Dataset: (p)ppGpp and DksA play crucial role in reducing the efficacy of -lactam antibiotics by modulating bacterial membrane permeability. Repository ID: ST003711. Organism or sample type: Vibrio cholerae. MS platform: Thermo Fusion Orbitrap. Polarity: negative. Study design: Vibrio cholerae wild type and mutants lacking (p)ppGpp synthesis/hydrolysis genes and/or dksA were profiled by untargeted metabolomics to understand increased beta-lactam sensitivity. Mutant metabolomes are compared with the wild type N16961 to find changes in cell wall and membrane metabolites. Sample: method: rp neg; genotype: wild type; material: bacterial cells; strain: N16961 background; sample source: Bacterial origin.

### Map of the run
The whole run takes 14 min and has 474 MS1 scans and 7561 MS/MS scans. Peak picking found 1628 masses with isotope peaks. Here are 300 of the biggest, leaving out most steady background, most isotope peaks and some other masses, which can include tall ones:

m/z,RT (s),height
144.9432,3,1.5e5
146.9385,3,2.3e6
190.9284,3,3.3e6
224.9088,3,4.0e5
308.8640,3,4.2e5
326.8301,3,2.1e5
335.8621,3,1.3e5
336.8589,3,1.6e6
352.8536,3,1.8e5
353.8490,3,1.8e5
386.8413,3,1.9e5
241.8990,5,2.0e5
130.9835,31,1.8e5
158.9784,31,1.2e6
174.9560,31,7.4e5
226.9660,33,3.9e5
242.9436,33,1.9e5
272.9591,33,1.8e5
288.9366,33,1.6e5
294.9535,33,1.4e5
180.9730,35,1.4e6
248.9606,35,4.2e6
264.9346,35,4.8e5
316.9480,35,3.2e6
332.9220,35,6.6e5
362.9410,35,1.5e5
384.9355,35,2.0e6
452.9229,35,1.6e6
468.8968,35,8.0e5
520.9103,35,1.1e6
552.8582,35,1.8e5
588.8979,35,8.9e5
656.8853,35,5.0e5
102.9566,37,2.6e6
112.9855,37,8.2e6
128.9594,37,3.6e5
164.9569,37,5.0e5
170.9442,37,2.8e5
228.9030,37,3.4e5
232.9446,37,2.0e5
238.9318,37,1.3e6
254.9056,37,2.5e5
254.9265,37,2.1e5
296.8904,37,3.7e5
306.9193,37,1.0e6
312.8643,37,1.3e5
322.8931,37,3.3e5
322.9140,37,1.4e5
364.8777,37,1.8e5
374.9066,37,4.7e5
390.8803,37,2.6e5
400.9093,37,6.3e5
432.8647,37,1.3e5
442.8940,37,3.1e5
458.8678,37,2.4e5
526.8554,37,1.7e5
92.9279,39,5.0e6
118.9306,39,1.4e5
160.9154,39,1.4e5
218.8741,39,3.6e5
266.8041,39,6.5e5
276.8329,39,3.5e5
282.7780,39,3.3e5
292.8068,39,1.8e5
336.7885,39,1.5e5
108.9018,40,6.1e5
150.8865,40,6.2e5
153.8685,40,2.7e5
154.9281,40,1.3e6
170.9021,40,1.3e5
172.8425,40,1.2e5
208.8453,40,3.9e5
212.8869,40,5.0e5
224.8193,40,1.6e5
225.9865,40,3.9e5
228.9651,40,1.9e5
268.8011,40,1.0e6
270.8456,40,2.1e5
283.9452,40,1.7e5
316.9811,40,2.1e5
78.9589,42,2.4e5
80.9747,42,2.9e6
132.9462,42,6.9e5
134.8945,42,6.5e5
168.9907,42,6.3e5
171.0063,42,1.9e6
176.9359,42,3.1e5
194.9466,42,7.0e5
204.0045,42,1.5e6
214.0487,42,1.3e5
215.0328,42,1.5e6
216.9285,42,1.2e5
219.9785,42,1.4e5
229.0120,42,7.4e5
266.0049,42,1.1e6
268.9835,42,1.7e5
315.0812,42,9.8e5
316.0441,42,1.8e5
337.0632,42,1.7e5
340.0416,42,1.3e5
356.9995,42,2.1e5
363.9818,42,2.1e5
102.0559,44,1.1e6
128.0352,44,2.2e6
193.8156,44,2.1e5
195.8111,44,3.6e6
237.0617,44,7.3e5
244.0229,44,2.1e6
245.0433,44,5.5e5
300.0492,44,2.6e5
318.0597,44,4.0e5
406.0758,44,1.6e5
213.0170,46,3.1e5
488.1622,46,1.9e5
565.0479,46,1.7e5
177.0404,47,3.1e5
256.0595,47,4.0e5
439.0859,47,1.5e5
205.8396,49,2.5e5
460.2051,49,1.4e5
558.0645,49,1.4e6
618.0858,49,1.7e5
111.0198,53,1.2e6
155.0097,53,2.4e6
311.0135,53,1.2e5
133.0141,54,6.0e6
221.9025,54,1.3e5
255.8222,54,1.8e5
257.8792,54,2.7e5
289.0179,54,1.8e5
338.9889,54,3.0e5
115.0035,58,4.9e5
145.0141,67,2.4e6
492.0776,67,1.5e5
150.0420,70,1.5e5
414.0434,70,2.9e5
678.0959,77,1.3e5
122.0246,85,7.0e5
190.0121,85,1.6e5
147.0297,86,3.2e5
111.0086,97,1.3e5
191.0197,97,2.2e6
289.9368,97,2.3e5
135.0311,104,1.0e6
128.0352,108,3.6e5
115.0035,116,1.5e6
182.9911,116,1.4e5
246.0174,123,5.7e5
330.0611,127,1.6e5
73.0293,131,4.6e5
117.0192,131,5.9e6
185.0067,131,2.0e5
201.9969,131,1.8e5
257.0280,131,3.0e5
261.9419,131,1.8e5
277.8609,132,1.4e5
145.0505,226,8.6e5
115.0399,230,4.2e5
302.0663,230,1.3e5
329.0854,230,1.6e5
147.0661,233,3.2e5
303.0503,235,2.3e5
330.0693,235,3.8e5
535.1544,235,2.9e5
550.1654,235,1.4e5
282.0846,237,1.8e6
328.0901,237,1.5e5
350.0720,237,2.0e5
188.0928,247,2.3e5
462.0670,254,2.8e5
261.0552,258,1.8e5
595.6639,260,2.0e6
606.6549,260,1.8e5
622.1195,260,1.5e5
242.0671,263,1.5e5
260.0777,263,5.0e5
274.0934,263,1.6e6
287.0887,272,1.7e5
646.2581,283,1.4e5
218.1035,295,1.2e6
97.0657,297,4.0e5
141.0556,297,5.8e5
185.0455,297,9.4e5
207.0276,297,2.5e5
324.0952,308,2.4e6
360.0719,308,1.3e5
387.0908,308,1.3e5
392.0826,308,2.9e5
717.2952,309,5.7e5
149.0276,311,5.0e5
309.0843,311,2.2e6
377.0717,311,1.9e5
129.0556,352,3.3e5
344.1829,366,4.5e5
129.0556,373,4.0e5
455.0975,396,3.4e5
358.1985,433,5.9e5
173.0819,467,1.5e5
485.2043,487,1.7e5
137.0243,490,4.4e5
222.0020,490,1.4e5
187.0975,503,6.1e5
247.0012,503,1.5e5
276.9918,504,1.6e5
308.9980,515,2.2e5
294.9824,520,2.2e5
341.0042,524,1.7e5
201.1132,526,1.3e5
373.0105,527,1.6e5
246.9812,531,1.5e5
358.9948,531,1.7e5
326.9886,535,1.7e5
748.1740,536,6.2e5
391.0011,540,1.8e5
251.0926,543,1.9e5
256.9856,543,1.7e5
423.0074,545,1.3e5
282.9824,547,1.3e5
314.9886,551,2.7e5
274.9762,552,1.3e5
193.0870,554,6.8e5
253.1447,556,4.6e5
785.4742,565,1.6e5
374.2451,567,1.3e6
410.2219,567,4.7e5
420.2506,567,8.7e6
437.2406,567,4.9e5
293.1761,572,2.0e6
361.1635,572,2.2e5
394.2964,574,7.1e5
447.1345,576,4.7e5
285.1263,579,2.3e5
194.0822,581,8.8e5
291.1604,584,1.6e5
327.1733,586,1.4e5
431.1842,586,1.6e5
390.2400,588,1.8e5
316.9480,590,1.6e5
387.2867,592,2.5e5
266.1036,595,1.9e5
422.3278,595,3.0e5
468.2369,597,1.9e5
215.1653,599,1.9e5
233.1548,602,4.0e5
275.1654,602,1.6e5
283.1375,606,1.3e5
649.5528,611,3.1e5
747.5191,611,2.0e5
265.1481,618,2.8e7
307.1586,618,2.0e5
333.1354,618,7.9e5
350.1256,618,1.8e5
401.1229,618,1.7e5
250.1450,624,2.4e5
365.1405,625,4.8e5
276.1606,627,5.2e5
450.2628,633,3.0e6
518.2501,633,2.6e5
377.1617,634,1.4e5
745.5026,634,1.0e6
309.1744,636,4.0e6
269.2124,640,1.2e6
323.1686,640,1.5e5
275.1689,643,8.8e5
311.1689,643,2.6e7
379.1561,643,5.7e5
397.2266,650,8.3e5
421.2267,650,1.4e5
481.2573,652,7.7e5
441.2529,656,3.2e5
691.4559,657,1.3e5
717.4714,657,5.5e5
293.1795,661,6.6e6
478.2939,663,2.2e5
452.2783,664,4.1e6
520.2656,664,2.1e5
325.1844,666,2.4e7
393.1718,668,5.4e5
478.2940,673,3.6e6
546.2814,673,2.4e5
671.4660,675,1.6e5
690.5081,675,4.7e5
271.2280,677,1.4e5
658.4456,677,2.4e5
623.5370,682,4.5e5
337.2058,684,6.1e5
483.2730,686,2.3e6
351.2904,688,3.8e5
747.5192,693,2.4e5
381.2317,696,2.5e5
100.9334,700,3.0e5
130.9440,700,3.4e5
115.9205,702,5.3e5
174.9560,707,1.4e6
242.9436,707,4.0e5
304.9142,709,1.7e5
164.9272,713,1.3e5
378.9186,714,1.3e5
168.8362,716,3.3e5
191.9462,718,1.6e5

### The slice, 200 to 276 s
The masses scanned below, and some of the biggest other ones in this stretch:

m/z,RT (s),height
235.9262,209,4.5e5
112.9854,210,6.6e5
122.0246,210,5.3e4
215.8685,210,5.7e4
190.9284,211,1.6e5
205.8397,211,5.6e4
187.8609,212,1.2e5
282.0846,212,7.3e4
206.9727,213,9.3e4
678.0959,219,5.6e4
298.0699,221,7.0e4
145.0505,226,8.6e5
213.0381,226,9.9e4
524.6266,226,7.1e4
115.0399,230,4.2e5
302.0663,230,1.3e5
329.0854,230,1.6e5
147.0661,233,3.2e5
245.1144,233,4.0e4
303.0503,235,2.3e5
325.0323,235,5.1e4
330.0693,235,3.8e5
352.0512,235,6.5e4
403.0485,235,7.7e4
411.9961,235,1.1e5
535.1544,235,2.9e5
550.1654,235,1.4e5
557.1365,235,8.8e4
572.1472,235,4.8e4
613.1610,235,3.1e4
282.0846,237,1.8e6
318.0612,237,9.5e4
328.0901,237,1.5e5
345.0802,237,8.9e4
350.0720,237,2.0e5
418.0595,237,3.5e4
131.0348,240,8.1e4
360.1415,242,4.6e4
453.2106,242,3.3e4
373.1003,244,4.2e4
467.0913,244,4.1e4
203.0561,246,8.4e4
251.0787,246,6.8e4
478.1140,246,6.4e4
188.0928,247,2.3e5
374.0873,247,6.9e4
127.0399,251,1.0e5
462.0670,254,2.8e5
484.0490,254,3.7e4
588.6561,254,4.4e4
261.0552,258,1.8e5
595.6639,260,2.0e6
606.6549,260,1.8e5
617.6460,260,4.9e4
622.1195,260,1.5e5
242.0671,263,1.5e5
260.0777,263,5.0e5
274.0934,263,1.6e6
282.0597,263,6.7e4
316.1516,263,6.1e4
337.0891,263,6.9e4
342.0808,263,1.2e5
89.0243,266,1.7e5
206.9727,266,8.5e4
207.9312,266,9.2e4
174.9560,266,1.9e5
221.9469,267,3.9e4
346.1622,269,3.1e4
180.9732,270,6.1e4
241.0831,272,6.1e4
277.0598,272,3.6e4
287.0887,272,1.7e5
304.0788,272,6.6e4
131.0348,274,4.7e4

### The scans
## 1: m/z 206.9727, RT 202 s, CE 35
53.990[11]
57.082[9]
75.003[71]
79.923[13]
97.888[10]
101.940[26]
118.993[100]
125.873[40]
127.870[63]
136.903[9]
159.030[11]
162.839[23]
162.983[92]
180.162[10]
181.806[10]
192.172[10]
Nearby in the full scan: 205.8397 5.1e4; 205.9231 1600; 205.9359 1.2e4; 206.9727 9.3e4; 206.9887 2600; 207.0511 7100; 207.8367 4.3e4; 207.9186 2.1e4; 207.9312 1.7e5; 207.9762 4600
Likely inorganic or metal-containing ion. (p = 0.80)

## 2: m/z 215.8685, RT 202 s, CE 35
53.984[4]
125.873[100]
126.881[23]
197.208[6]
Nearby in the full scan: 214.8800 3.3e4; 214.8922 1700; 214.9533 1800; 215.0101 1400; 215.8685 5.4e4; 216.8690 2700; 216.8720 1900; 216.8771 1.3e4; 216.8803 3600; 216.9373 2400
Likely inorganic or metal-containing ion. (p = 0.65)

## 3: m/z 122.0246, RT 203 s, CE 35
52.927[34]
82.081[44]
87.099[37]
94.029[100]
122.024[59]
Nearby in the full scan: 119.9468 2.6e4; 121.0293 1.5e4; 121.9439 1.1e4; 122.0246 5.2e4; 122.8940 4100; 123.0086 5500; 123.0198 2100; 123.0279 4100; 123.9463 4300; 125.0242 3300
Best ion formula, uncertain: C6H4NO2-. A better scan would help confirm this.

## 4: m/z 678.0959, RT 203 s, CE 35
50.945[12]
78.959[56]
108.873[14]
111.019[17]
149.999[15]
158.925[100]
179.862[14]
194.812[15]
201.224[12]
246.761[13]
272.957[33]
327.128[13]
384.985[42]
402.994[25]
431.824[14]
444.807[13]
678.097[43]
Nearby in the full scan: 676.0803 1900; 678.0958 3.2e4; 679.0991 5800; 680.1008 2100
Ion formula C20H30N3O19P2-; adduct and structure open. A better scan would help confirm this.

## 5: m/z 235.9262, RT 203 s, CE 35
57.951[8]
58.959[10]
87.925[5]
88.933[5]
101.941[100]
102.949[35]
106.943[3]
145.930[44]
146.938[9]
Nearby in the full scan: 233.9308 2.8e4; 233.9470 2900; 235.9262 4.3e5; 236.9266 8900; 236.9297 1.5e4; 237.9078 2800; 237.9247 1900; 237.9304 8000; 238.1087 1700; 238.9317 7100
Likely inorganic or metal-containing ion. (p = 0.80)

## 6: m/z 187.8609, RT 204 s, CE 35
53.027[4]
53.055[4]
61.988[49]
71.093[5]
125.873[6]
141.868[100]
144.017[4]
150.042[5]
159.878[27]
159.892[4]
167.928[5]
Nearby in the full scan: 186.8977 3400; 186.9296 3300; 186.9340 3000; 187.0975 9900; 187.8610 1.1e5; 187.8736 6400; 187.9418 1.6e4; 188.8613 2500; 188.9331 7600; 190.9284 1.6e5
Likely inorganic or metal-containing ion. (p = 0.80)

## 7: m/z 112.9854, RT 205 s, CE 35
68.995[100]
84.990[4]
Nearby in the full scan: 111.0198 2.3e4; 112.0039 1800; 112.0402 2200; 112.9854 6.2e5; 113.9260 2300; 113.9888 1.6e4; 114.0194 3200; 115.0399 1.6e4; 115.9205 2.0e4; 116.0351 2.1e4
[M-H]- of C2HF3O2, probably Trifluoroacetic acid, O=C(O)C(F)(F)F. (p = 0.72). Likely class: Carboxylic acids and derivatives.
Ranked candidates for C2HF3O2 [M-H]-:
Trifluoroacetic acid, O=C(O)C(F)(F)F 72%
none of these 28%
Peak assignments:
68.995: CF3-

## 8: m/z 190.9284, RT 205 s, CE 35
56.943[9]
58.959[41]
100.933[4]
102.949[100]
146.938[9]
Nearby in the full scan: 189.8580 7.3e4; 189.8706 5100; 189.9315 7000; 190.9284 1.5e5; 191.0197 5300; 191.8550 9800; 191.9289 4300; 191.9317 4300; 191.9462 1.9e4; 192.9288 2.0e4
Likely inorganic or metal-containing ion. (p = 0.80)

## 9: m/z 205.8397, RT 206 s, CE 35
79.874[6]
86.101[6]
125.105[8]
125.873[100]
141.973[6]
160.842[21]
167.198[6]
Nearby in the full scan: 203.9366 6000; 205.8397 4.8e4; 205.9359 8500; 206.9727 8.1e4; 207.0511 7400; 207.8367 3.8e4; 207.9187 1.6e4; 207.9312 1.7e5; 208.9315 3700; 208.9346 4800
Likely inorganic or metal-containing ion. (p = 0.65)

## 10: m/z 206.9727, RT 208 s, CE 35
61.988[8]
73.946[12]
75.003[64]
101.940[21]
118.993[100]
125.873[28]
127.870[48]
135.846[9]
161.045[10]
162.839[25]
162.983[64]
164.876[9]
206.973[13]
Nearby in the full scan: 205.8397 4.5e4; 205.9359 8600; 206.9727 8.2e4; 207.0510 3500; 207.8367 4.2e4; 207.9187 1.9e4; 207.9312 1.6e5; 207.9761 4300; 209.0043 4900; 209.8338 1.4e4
Likely inorganic or metal-containing ion. (p = 0.80)

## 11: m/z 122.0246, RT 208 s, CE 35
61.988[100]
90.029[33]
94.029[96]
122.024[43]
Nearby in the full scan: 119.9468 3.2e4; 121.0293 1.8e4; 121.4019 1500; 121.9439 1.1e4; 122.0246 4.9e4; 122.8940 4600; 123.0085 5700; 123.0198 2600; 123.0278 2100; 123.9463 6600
Best ion formula, uncertain: C6H4NO2-. A better scan would help confirm this.

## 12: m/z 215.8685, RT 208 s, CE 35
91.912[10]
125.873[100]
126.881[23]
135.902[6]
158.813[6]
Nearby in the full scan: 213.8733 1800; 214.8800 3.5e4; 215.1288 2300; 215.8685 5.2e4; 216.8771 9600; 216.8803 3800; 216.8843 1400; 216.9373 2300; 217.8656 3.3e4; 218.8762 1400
Likely inorganic or metal-containing ion. (p = 0.80)

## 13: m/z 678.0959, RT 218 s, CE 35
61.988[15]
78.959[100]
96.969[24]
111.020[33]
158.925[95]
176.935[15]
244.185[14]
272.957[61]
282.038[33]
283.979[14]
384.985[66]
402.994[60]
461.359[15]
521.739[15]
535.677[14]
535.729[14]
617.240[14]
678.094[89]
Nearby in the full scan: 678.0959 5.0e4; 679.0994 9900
Ion formula C20H30N3O19P2-; adduct and structure open. (p = 1.00).
Peak assignments:
678.094: C20H30N3O19P2- (precursor)
282.038: C8H13NO8P-
111.020: C4H3N2O2-
96.969: H2O4P-
78.959: O3P-

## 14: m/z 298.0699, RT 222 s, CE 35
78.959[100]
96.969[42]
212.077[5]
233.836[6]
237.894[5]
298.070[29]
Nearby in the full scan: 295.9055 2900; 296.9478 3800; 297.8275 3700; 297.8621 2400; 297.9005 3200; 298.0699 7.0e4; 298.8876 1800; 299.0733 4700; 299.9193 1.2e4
Ion formula C9H17NO8P-; adduct and structure open. (p = 1.00).
Peak assignments:
298.070: C9H17NO8P- (precursor)
96.969: H2O4P-
78.959: O3P-

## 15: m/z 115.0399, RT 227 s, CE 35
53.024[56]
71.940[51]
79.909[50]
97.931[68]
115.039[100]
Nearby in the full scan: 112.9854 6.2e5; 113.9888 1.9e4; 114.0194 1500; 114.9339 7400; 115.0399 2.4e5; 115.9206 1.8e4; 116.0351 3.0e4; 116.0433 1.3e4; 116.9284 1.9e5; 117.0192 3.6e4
Best ion formula, uncertain: C5H7O3-.

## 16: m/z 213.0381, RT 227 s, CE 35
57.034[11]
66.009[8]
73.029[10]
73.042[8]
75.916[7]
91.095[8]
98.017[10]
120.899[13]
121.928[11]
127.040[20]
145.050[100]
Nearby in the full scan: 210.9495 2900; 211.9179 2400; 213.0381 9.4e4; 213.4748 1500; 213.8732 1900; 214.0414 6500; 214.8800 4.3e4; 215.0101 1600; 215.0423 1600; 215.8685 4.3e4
Likely formula C6H10O4 ([M-H+HCOONa]-, ion C7H10NaO6-). Another ion of the same compound would help confirm this. (p = 0.92).
Peak assignments:
145.050: C6H9O4-
127.040: C6H7O3-
73.029: C3H5O2-
57.034: C3H5O-

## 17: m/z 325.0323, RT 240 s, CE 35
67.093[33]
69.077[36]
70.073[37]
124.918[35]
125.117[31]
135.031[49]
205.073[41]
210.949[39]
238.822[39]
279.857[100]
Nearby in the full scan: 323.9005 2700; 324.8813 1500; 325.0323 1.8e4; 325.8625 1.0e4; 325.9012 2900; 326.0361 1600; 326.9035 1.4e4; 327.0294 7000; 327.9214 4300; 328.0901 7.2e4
Ion formula C10H11ClN4NaO5-; adduct and structure open. Another ion of the same compound would help confirm this. Some main peaks are unassigned, so the spectrum may be mixed.

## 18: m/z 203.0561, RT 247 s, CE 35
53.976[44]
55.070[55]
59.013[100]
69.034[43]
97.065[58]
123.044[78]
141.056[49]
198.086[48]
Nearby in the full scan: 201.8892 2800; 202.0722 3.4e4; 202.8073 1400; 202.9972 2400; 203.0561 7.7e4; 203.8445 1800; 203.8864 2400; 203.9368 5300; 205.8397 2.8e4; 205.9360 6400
Ion formula C8H11O6-; adduct and structure open. (p = 0.94).
Ranked candidates for C8H12O6 [M-H]-:
O=C(O)C1(O)C=CCC(C(O)CO)O1 11%
3-(carboxymethyl)-3-methylpentanedioic acid, CC(CC(=O)O)(CC(=O)O)CC(=O)O 5%
none of these 84%
Peak assignments:
141.056: C7H9O3-
123.044: C7H7O2-
97.065: C6H9O-
69.034: C4H5O-
59.013: C2H3O2-

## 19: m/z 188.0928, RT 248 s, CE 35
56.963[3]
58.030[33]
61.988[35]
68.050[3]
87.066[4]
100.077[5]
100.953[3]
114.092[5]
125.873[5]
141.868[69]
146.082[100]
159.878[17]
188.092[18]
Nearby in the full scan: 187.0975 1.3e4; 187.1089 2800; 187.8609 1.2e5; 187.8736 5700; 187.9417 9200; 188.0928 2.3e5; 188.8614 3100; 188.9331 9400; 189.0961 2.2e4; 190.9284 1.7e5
Ion formula C8H14NO4-; adduct and structure open. (p = 0.98).
Peak assignments:
188.092: C8H14NO4- (precursor)
146.082: C6H12NO3-
114.092: C6H12NO-
100.077: C5H10NO-
58.030: C2H4NO-

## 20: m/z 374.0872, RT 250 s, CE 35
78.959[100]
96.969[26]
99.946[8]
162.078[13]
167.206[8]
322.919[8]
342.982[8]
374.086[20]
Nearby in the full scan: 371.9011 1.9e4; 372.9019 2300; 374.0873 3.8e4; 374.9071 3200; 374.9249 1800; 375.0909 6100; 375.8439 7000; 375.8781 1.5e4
Likely formula C12H18N5O7P ([M-H]-, ion C12H17N5O7P-). (p = 0.98).
Ranked candidates for C12H18N5O7P [M-H]-:
CCNc1ncnc2c1ncn2C1OC(COP(=O)(O)O)C(O)C1O (in silico) 14%
CN(C)c1ncnc2c1ncn2C1OC(CO)C(OP(=O)(O)O)C1O 8%
N(6),N(6)-dimethyl-AMP, CN(C)c1ncnc2c1ncn2C1OC(COP(=O)(O)O)C(O)C1O 7%
none of these 71%
Peak assignments:
374.086: C12H17N5O7P- (precursor)
162.078: C7H8N5-
96.969: H2O4P-
78.959: O3P-

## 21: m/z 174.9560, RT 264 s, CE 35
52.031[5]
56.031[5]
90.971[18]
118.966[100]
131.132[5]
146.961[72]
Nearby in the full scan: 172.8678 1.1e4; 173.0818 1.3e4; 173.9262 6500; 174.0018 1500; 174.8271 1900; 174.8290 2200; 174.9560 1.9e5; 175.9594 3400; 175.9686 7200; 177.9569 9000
Likely calcium adduct ion: CaC3H3O6-. (p = 0.89)

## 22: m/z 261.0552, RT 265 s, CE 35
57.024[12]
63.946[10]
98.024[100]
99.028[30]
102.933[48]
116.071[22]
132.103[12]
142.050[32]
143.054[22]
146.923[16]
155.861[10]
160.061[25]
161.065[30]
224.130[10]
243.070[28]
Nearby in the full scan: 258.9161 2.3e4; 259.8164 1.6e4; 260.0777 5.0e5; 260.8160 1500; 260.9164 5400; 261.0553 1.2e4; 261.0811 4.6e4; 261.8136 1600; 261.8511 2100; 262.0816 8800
Likely formula C9H14N2O5S ([M-H]-, ion C9H13N2O5S-). A better scan would help confirm this. (p = 0.92) The spectrum may be mixed.
Ranked candidates for C9H14N2O5S [M-H]-:
O=C(O)CNC(=O)C1CCSCC(C(=O)O)N1 (in silico) 12%
2-(1,3-thiazolidine-4-carbonylamino)pentanedioic acid, O=C(O)CCC(NC(=O)C1CSCN1)C(=O)O 3%
none of these 85%
Peak assignments:
161.065: C7H13O2S-
160.061: C6H10NO4-
143.054: C7H11OS-
142.050: C6H8NO3-
116.071: C5H10NO2-
98.024: C4H4NO2-

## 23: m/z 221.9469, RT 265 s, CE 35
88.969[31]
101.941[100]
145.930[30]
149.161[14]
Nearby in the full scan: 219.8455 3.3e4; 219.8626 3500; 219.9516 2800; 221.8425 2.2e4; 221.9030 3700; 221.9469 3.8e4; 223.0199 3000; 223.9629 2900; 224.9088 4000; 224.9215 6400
Likely metal adduct ion. (p = 0.60)

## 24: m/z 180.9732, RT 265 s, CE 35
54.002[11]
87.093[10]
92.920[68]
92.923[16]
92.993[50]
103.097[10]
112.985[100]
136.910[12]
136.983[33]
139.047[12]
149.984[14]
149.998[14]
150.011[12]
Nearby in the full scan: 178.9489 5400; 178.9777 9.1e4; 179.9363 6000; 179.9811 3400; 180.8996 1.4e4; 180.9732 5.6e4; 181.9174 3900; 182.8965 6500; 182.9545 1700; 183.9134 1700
Likely inorganic or metal-containing ion. (p = 0.80)

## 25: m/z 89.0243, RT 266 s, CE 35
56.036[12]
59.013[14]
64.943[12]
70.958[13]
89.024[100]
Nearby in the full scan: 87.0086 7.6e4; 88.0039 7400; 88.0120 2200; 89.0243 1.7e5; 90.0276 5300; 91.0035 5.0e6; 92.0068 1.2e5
Best ion formula, uncertain: C3H5O3-.

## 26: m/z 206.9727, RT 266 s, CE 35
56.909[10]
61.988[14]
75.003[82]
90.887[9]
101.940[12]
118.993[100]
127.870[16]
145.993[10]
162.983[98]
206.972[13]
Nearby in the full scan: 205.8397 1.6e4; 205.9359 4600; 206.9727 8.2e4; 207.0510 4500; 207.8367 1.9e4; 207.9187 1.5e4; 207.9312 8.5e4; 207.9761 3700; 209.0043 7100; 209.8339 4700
Likely inorganic or metal-containing ion. (p = 0.80)

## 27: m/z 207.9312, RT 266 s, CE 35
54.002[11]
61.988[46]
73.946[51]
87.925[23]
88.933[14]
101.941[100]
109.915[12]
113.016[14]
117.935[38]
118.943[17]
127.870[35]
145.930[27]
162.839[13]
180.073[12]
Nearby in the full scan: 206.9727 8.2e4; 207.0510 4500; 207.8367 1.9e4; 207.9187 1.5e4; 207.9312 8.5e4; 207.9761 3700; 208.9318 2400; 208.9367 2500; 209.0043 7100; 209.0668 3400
Likely inorganic or metal-containing ion. (p = 0.80)

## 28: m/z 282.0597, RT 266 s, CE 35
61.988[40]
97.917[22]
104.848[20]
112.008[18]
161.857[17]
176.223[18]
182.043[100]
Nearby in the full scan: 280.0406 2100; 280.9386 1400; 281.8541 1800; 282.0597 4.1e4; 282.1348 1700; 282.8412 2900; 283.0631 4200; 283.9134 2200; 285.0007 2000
Ion formula C10H13NNaO7-; adduct and structure open. (p = 0.98). Likely class: Carboxylic acids and derivatives. Another ion of the same compound would help confirm this.
Peak assignments:
182.043: C6H9NNaO4-

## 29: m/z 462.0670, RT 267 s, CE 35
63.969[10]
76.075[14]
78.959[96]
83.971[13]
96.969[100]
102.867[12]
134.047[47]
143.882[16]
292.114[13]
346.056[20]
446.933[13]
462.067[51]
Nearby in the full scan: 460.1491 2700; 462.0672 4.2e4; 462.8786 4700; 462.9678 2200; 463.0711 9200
[M-H]- of C14H18N5O11P, probably N(6)-(1,2-dicarboxyethyl)-AMP, O=C(O)CC(Nc1ncnc2c1ncn2C1OC(COP(=O)(O)O)C(O)C1O)C(=O)O. (p = 0.89).
Ranked candidates for C14H18N5O11P [M-H]-:
N(6)-(1,2-dicarboxyethyl)-AMP, O=C(O)CC(Nc1ncnc2c1ncn2C1OC(COP(=O)(O)O)C(O)C1O)C(=O)O 89%
none of these 11%
Peak assignments:
462.067: C14H17N5O11P- (precursor)
346.056: C10H13N5O7P- (piece *Nc1ncnc2c1ncn2C1OC(COP(=O)(O)O)C(O)C1O)
134.047: C5H4N5- deprotonated adenine
96.969: H2O4P- dihydrogen phosphate
78.959: O3P- metaphosphate

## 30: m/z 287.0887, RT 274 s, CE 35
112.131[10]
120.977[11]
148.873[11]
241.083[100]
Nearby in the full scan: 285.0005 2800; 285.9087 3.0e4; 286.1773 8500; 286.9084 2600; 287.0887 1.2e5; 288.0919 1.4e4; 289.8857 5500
Ion formula C11H15N2O7-; adduct and structure open. (p = 1.00).
Peak assignments:
241.083: C10H13N2O5-

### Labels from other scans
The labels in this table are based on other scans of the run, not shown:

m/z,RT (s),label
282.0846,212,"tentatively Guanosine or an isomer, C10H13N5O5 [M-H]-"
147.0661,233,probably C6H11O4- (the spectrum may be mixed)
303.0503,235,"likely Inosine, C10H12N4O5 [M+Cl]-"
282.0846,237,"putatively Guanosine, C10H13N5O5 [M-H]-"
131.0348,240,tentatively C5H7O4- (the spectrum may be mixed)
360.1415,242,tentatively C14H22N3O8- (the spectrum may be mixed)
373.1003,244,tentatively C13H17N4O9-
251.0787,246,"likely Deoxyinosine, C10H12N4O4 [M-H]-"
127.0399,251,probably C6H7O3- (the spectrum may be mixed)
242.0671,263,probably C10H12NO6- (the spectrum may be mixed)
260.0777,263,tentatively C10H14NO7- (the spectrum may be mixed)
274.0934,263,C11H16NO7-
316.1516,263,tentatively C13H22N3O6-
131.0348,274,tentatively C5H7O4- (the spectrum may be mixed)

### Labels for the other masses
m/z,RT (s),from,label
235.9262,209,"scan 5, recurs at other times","probably an inorganic or metal-containing ion (perhaps background, or a peak's tail)"
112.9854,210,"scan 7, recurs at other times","likely Trifluoroacetic acid, C2HF3O2 [M-H]-, usually a lab contaminant (perhaps background, or a peak's tail)"
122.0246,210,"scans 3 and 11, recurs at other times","tentatively C6H4NO2- (perhaps background, or a peak's tail)"
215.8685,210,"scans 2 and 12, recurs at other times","probably an inorganic or metal-containing ion (perhaps background, or a peak's tail)"
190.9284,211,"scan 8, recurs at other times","probably an inorganic or metal-containing ion (perhaps background, or a peak's tail)"
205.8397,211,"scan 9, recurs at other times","probably an inorganic or metal-containing ion (perhaps background, or a peak's tail)"
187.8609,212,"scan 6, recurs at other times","probably an inorganic or metal-containing ion (perhaps background, or a peak's tail)"
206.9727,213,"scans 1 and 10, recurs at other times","probably an inorganic or metal-containing ion (perhaps background, or a peak's tail)"
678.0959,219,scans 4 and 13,probably C20H30N3O19P2-
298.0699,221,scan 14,C9H17NO8P-
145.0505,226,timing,probably [M-H]- of the molecule that gives 213.0381 (C6H10O4)
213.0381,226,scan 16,probably C6H10O4 [M-H+HCOONa]-
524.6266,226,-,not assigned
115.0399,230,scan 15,tentatively C5H7O3-
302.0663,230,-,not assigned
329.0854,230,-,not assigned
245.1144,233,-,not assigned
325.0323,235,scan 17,probably C10H11ClN4NaO5- (the spectrum may be mixed)
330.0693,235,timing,probably [M+NO3]- of the molecule that gives 303.0503 (likely Inosine)
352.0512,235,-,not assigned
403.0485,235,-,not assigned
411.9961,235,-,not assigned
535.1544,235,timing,probably [2M-H]- of the molecule that gives 303.0503 (likely Inosine)
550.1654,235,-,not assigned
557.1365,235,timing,probably [2M+Na-2H]- of the molecule that gives 303.0503 (likely Inosine)
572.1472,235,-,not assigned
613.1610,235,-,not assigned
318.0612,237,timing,probably [M+Cl]- of the molecule that gives 282.0846 (putatively Guanosine)
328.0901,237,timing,probably [M+HCOO]- of the molecule that gives 282.0846 (putatively Guanosine)
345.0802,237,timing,probably [M+NO3]- of the molecule that gives 282.0846 (putatively Guanosine)
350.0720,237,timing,probably [M-H+HCOONa]- of the molecule that gives 282.0846 (putatively Guanosine)
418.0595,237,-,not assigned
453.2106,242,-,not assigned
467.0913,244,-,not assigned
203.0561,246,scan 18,C8H11O6-
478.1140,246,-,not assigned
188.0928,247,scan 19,C8H14NO4-
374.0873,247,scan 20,probably C12H18N5O7P [M-H]-
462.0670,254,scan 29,"likely N(6)-(1,2-dicarboxyethyl)-AMP, C14H18N5O11P [M-H]-"
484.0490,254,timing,"probably [M+Na-2H]- of the molecule that gives 462.0670 (likely N(6)-(1,2-dicarboxyethyl)-AMP)"
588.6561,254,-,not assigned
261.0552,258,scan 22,probably C9H14N2O5S [M-H]- (the spectrum may be mixed)
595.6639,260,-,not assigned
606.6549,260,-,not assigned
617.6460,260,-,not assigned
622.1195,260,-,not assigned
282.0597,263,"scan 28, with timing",probably [M+Na-2H]- of the molecule that gives 260.0777 (tentatively C10H15NO7)
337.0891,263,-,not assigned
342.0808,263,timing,probably [M-H+CH3COONa]- of the molecule that gives 260.0777 (tentatively C10H15NO7)
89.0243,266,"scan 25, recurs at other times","tentatively C3H5O3- (perhaps background, or a peak's tail)"
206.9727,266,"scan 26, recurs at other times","probably an inorganic or metal-containing ion (perhaps background, or a peak's tail)"
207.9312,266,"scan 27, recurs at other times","probably an inorganic or metal-containing ion (perhaps background, or a peak's tail)"
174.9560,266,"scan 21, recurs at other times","probably a calcium adduct ion (perhaps background, or a peak's tail)"
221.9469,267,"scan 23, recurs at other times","probably a metal adduct ion (perhaps background, or a peak's tail)"
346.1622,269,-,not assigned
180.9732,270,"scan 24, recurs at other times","probably an inorganic or metal-containing ion (perhaps background, or a peak's tail)"
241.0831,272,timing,probably [M-H]- of the molecule that gives 287.0887 (C10H14N2O5)
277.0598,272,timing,probably [M+Cl]- of the molecule that gives 287.0887 (C10H14N2O5)
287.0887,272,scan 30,"C11H15N2O7-, which with 241.0831, 277.0598 and 304.0788 fits [M+HCOO]- of C10H14N2O5"
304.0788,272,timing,probably [M+NO3]- of the molecule that gives 287.0887 (C10H14N2O5)

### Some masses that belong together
- At 226 s, 2 masses probably come from one molecule, C6H10O4: 213.0381 [M-H+HCOONa]- and 145.0505 [M-H]-.
- At 235 s, 4 masses probably come from one molecule, likely Inosine (C10H12N4O5): 303.0503 [M+Cl]-, 330.0693 [M+NO3]-, 535.1544 [2M-H]- and 557.1365 [2M+Na-2H]-.
- At 237 s, 5 masses probably come from one molecule, putatively Guanosine (C10H13N5O5): 282.0846 [M-H]-, 328.0901 [M+HCOO]-, 318.0612 [M+Cl]-, 345.0802 [M+NO3]- and 350.0720 [M-H+HCOONa]-.
- At 254 s, 2 masses probably come from one molecule, likely N(6)-(1,2-dicarboxyethyl)-AMP (C14H18N5O11P): 462.0670 [M-H]- and 484.0490 [M+Na-2H]-.
- At 263 s, 3 masses probably come from one molecule, C10H15NO7: 260.0777 [M-H]-, 282.0597 [M+Na-2H]- and 342.0808 [M-H+CH3COONa]-.
- At 272 s, 4 masses probably come from one molecule, C10H14N2O5: 287.0887 [M+HCOO]-, 241.0831 [M-H]-, 277.0598 [M+Cl]- and 304.0788 [M+NO3]-.